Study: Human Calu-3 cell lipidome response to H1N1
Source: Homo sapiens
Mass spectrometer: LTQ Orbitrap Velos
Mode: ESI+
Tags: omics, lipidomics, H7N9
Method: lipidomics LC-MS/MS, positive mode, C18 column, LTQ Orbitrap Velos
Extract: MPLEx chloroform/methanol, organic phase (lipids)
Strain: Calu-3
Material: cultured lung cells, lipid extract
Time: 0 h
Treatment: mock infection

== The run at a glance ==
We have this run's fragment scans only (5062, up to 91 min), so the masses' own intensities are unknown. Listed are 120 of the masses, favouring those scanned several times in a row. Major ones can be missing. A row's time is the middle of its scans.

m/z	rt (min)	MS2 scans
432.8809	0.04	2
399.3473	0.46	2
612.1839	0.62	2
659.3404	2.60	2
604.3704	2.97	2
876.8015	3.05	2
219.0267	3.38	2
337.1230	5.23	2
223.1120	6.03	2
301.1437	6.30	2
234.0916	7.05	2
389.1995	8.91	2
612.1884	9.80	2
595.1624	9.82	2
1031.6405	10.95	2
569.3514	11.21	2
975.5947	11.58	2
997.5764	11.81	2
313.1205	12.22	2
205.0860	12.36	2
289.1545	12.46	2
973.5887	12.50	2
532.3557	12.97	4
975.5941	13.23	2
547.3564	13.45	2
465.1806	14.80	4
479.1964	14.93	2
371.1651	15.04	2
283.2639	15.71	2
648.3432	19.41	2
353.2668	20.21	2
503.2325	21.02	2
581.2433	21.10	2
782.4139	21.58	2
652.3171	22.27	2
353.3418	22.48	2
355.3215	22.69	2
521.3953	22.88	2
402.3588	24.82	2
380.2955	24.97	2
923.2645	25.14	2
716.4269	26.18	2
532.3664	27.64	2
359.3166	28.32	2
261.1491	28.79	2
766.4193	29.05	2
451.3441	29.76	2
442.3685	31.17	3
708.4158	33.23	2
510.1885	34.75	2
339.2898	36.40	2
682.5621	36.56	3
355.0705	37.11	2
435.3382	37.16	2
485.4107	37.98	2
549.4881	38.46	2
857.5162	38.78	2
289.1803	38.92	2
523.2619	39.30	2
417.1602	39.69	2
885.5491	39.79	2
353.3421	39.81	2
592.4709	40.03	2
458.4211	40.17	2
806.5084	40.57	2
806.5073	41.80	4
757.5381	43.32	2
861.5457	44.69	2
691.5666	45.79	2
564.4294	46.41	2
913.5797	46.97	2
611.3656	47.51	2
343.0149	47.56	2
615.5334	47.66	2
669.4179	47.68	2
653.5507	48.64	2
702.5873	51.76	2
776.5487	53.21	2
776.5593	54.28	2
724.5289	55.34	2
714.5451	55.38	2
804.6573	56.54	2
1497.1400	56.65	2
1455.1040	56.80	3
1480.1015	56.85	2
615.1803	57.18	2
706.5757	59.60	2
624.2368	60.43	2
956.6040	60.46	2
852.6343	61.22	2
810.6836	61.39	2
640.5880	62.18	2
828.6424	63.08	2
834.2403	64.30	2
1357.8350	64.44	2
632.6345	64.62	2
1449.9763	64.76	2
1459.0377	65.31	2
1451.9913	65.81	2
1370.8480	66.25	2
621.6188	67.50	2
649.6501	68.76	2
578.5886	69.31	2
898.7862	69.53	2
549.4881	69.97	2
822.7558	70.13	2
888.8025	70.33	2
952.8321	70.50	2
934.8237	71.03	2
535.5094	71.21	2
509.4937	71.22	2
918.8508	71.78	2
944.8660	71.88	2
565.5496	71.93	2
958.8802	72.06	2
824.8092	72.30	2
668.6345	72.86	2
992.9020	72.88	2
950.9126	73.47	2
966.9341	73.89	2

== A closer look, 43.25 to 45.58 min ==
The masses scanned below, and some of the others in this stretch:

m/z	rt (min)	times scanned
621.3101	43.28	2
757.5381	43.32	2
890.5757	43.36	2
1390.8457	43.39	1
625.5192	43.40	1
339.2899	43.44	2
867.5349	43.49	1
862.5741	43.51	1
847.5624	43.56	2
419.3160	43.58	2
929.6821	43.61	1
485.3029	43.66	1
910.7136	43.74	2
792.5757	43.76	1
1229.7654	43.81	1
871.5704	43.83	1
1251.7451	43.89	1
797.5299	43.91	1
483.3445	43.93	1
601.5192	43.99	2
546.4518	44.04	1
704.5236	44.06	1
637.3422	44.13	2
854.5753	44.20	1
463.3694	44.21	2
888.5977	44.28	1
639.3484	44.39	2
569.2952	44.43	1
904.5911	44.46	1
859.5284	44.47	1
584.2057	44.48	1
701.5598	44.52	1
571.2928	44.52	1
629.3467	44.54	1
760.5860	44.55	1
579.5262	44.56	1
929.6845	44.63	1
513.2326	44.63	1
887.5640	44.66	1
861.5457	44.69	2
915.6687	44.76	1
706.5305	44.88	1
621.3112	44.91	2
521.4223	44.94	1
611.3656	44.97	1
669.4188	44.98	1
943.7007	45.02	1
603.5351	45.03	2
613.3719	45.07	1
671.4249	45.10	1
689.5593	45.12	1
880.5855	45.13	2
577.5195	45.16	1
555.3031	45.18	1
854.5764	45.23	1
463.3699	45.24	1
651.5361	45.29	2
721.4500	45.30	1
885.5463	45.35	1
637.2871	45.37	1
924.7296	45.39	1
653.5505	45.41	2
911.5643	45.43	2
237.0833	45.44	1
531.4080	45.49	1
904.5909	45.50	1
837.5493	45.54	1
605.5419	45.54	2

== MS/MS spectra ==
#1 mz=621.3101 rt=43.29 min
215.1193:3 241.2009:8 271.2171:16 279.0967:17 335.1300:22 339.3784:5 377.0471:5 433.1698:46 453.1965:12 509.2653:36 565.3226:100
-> Ion C33H51O7P2+, likely [M+H]+ of C33H50O7P2; structure open. A better scan would help confirm this.
Peak formulas, by exact mass:
  565.3226: C31H51O5P2+ loss of C2O2
  453.1965: C23H35O5P2+
  433.1698: C23H31O4P2+
Chance of each structure for C33H50O7P2 [M+H]+:
  CC(C)(C)c1ccc(OP2OCC3(CO2)COP(=O)(Oc2ccc(C(C)(C)C)cc2C(C)(C)C)OC3)c(C(C)(C)C)c1, p=29%
  CC(C)(C)c1ccc(OP2(=O)OCC3(CO2)COP(=O)(c2ccc(C(C)(C)C)cc2C(C)(C)C)OC3)c(C(C)(C)C)c1 (in silico), p=3%
  none of these, p=68%

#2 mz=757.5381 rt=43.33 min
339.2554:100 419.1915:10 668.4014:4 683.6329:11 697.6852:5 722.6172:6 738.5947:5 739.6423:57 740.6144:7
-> Tentative composition C42H78O9P+. A better scan would help confirm this.

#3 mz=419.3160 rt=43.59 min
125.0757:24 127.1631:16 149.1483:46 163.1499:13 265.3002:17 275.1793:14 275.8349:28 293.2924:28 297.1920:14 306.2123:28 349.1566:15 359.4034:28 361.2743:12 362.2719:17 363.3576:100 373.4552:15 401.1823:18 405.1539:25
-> Tentative composition C26H43O4+.

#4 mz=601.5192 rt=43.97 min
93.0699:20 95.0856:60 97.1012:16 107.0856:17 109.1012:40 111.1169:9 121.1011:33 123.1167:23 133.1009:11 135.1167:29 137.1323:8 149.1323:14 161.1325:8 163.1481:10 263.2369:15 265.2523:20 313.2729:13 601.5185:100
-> Ion C39H69O4+, likely [M+H-H2O]+ of C39H70O5; structure open.
Peak formulas, by exact mass:
  601.5185: C39H69O4+ precursor
  313.2729: C19H37O3+
  265.2523: C18H33O+
  263.2369: C18H31O+
  163.1481: C12H19+
  161.1325: C12H17+
  149.1323: C11H17+
  137.1323: C10H17+
  135.1167: C10H15+
  133.1009: C10H13+
  123.1167: C9H15+
  121.1011: C9H13+
  111.1169: C8H15+
  109.1012: C8H13+
  107.0856: C8H11+
  97.1012: C7H13+
  95.0856: C7H11+
  93.0699: C7H9+

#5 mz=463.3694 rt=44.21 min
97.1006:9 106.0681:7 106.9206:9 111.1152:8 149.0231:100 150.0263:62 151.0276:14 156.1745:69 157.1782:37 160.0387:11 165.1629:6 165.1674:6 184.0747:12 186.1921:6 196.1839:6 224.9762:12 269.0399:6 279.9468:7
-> Fragments with one fitting formula: 156.1745 C10H22N+, 97.1006 C7H13+. No formula scored well. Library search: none.

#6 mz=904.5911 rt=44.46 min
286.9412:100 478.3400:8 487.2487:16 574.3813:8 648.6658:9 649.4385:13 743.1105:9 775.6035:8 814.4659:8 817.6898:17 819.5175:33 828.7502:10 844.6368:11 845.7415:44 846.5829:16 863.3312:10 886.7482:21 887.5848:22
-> Tentative composition C47H87NO13P+.

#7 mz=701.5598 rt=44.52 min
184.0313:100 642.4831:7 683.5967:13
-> Tentative composition C39H78N2O6P+. A better scan would help confirm this.

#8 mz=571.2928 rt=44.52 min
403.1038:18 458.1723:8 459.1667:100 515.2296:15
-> [M+Na]+ of C27H50O7P2; best candidate, uncertain: Belfosdil, CCCCOP(=O)(CC(CCOc1ccccc1)CP(=O)(OCCCC)OCCCC)OCCCC. Class: Organic phosphonic acids and derivatives.
Peak formulas, by exact mass:
  515.2296: C23H42NaO7P2+ loss of C4H8
  459.1667: C19H34NaO7P2+
  403.1038: C15H26NaO7P2+
Chance of each structure for C27H50O7P2 [M+Na]+:
  Belfosdil, CCCCOP(=O)(CC(CCOc1ccccc1)CP(=O)(OCCCC)OCCCC)OCCCC, p=57%
  none of these, p=43%

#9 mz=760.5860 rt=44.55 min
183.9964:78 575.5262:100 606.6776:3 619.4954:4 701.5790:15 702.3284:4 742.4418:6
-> Tentative composition C42H83NO8P+.

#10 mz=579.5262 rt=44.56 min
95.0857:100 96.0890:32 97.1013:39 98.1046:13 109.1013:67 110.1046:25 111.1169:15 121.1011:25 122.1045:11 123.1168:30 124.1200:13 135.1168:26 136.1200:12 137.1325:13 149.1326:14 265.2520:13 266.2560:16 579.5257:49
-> Fragments with one fitting formula: 149.1326 C11H17+, 137.1325 C10H17+, 135.1168 C10H15+, 123.1168 C9H15+, 121.1011 C9H13+, 111.1169 C8H15+, 109.1013 C8H13+, 97.1013 C7H13+, 95.0857 C7H11+. No formula scored well. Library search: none.

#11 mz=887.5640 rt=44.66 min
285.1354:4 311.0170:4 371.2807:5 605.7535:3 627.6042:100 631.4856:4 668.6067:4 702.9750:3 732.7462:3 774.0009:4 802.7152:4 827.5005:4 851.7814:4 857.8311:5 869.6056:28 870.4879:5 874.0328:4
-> Tentative composition C47H84O13P+. Another ion of the same compound would help confirm this.

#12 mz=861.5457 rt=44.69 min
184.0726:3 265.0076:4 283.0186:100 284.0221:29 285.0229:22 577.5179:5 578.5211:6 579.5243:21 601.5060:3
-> Tentatively the lipid PI 34:0 (C43H83O13P, [M+Na]+).
Peak formulas, by exact mass:
  283.0186: C6H13NaO9P+

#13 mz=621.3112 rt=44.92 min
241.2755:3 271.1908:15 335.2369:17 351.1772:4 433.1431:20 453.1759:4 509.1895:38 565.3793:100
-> Composition C33H51O7P2+; not identified further. A better scan would help confirm this.

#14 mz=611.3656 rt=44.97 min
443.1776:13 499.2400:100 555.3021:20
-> Tentative composition C40H52O3P+.
Peak formulas, by exact mass:
  555.3021: C36H44O3P+ loss of C4H8
  499.2400: C32H36O3P+
  443.1776: C28H28O3P+
Chance of each structure for C40H51O3P [M+H]+:
  CC(C)(C)c1ccc(OP(Oc2ccc(-c3ccccc3)cc2)Oc2ccc(C(C)(C)C)cc2C(C)(C)C)c(C(C)(C)C)c1 (in silico), p=10%
  none of these, p=90%

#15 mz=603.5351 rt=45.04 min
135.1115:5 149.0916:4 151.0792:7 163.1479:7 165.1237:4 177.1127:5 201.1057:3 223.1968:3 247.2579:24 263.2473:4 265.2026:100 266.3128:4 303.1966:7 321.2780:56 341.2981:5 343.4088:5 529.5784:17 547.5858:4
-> Tentative composition C39H71O4+.

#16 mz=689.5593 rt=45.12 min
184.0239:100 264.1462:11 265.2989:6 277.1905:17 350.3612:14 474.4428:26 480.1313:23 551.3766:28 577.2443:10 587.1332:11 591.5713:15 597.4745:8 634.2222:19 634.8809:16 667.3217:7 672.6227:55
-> Tentative composition C38H78N2O6P+.

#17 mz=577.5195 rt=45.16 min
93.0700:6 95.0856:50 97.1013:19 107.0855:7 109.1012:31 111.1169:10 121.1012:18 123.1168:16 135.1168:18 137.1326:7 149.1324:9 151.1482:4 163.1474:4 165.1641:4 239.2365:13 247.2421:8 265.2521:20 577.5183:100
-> Composition C37H69O4+; not identified further. Class: Glycerolipids.
Peak formulas, by exact mass:
  577.5183: C37H69O4+ precursor
  265.2521: C18H33O+
  247.2421: C18H31+
  239.2365: C16H31O+
  165.1641: C12H21+
  163.1474: C12H19+
  151.1482: C11H19+
  149.1324: C11H17+
  137.1326: C10H17+
  135.1168: C10H15+
  123.1168: C9H15+
  121.1012: C9H13+
  111.1169: C8H15+
  109.1012: C8H13+
  107.0855: C8H11+
  97.1013: C7H13+
  95.0856: C7H11+
  93.0700: C7H9+

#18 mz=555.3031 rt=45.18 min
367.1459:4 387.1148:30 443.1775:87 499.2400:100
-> Ion C36H44O3P+, likely [M+H]+ of C36H43O3P; structure open.
Peak formulas, by exact mass:
  499.2400: C32H36O3P+ loss of C4H8
  443.1775: C28H28O3P+
  387.1148: C24H20O3P+
  367.1459: C22H24O3P+

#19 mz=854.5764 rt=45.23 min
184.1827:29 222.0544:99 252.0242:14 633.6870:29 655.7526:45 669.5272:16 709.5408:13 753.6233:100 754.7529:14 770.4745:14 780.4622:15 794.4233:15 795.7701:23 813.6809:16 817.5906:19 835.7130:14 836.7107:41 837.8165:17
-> Tentative composition C43H85NO13P+. Another ion of the same compound would help confirm this. Much of the strong signal is not assigned to this ion.

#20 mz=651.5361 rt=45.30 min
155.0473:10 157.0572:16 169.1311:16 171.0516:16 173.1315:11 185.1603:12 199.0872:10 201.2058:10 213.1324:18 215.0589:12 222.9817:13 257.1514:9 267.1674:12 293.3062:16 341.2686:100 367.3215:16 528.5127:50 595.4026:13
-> Composition C43H71O4+; not identified further. A better scan would help confirm this.

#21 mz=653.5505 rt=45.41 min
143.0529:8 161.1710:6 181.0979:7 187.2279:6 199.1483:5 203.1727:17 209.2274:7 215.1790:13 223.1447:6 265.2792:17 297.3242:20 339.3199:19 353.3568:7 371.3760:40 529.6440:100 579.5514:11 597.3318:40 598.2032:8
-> Composition C43H73O4+; not identified further. A better scan would help confirm this. Much of the strong signal is not assigned to this ion.

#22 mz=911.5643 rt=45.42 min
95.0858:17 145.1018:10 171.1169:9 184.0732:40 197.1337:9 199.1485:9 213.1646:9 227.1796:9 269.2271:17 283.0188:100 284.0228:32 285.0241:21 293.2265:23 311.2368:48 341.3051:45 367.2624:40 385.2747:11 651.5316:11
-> Fragments with one fitting formula: 171.1169 C13H15+, 145.1018 C11H13+, 95.0858 C7H11+. No formula scored well. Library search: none.

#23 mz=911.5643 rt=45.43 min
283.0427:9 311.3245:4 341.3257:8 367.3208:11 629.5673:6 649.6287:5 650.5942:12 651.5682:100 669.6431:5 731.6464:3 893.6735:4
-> Composition C49H84O13P+; not identified further. A better scan would help confirm this.

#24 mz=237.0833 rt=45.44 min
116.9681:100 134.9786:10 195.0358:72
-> Likely inorganic or metal-containing ion.

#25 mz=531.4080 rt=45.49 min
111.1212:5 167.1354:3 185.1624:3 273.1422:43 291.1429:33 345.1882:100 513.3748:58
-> Tentative composition C30H59O5S+. A better scan would help confirm this. Much of the strong signal is not assigned to this ion.

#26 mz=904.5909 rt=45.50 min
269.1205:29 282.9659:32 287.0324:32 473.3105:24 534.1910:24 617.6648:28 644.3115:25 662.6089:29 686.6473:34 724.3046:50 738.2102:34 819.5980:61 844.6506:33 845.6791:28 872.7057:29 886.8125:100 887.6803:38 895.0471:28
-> Tentative composition C47H87NO13P+. Another ion of the same compound would help confirm this.

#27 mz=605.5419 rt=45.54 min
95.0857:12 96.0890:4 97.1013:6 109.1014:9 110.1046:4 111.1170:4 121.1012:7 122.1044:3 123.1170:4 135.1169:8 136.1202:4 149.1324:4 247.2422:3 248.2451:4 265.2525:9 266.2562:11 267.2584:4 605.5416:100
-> Fragments with one fitting formula: 149.1324 C11H17+, 135.1169 C10H15+, 123.1170 C9H15+, 121.1012 C9H13+, 111.1170 C8H15+, 109.1014 C8H13+, 97.1013 C7H13+, 95.0857 C7H11+. No formula scored well. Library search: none.

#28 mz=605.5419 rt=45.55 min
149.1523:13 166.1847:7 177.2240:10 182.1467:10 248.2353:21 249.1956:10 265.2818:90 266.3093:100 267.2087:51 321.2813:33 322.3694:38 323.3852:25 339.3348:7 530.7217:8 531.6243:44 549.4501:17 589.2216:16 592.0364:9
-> No formula scored well. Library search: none.

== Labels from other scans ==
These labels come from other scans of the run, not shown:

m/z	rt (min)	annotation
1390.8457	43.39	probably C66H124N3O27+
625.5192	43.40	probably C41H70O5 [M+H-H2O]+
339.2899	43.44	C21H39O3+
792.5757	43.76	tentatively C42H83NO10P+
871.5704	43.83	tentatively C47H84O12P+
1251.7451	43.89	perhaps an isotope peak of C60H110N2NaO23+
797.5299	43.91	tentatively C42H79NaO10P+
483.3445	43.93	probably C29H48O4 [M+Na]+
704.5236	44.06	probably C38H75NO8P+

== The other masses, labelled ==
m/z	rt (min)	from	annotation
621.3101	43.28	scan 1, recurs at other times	probably C33H50O7P2 [M+H]+ (perhaps background, or a peak's tail)
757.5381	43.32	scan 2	tentatively C42H78O9P+
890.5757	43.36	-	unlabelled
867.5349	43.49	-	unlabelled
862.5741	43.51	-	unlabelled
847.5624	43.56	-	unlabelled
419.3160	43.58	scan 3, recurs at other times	tentatively C26H43O4+ (perhaps background, or a peak's tail)
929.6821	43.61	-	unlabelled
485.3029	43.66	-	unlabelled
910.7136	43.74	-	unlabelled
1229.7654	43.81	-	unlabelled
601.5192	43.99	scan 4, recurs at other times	probably C39H70O5 [M+H-H2O]+ (perhaps background, or a peak's tail)
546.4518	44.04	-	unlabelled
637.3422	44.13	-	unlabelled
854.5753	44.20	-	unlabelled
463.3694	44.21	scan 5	unlabelled
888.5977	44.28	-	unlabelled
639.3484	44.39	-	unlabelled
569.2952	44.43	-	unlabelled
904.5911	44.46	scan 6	tentatively C47H87NO13P+
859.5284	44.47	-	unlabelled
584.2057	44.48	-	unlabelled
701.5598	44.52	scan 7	tentatively C39H78N2O6P+
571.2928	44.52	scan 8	tentatively Belfosdil, C27H50O7P2 [M+Na]+
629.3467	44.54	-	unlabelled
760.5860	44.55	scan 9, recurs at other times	tentatively C42H83NO8P+ (perhaps background, or a peak's tail)
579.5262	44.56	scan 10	unlabelled
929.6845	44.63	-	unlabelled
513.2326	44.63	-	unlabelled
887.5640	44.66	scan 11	tentatively C47H84O13P+
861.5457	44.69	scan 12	tentatively PI 34:0, C43H83O13P [M+Na]+
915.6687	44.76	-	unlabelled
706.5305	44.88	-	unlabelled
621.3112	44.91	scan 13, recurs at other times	probably C33H51O7P2+ (perhaps background, or a peak's tail)
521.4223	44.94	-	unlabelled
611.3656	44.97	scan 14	tentatively C40H52O3P+
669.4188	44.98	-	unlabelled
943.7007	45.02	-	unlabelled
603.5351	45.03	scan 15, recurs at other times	tentatively C39H71O4+ (perhaps background, or a peak's tail)
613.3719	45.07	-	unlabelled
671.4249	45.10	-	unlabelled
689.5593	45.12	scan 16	tentatively C38H78N2O6P+
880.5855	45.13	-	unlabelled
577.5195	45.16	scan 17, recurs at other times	C37H69O4+ (perhaps background, or a peak's tail)
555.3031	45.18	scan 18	probably C36H43O3P [M+H]+
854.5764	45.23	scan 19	tentatively C43H85NO13P+ (the spectrum may be mixed)
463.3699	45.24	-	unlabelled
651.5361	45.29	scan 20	probably C43H71O4+
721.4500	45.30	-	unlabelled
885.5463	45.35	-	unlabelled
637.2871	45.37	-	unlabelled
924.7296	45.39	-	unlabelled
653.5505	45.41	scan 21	probably C43H73O4+ (the spectrum may be mixed)
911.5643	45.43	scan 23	probably C49H84O13P+
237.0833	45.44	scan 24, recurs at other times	probably an inorganic or metal-containing ion (perhaps background, or a peak's tail)
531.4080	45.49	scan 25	tentatively C30H59O5S+ (the spectrum may be mixed)
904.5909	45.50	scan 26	tentatively C47H87NO13P+
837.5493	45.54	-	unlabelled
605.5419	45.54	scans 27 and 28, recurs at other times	unlabelled (perhaps background, or a peak's tail)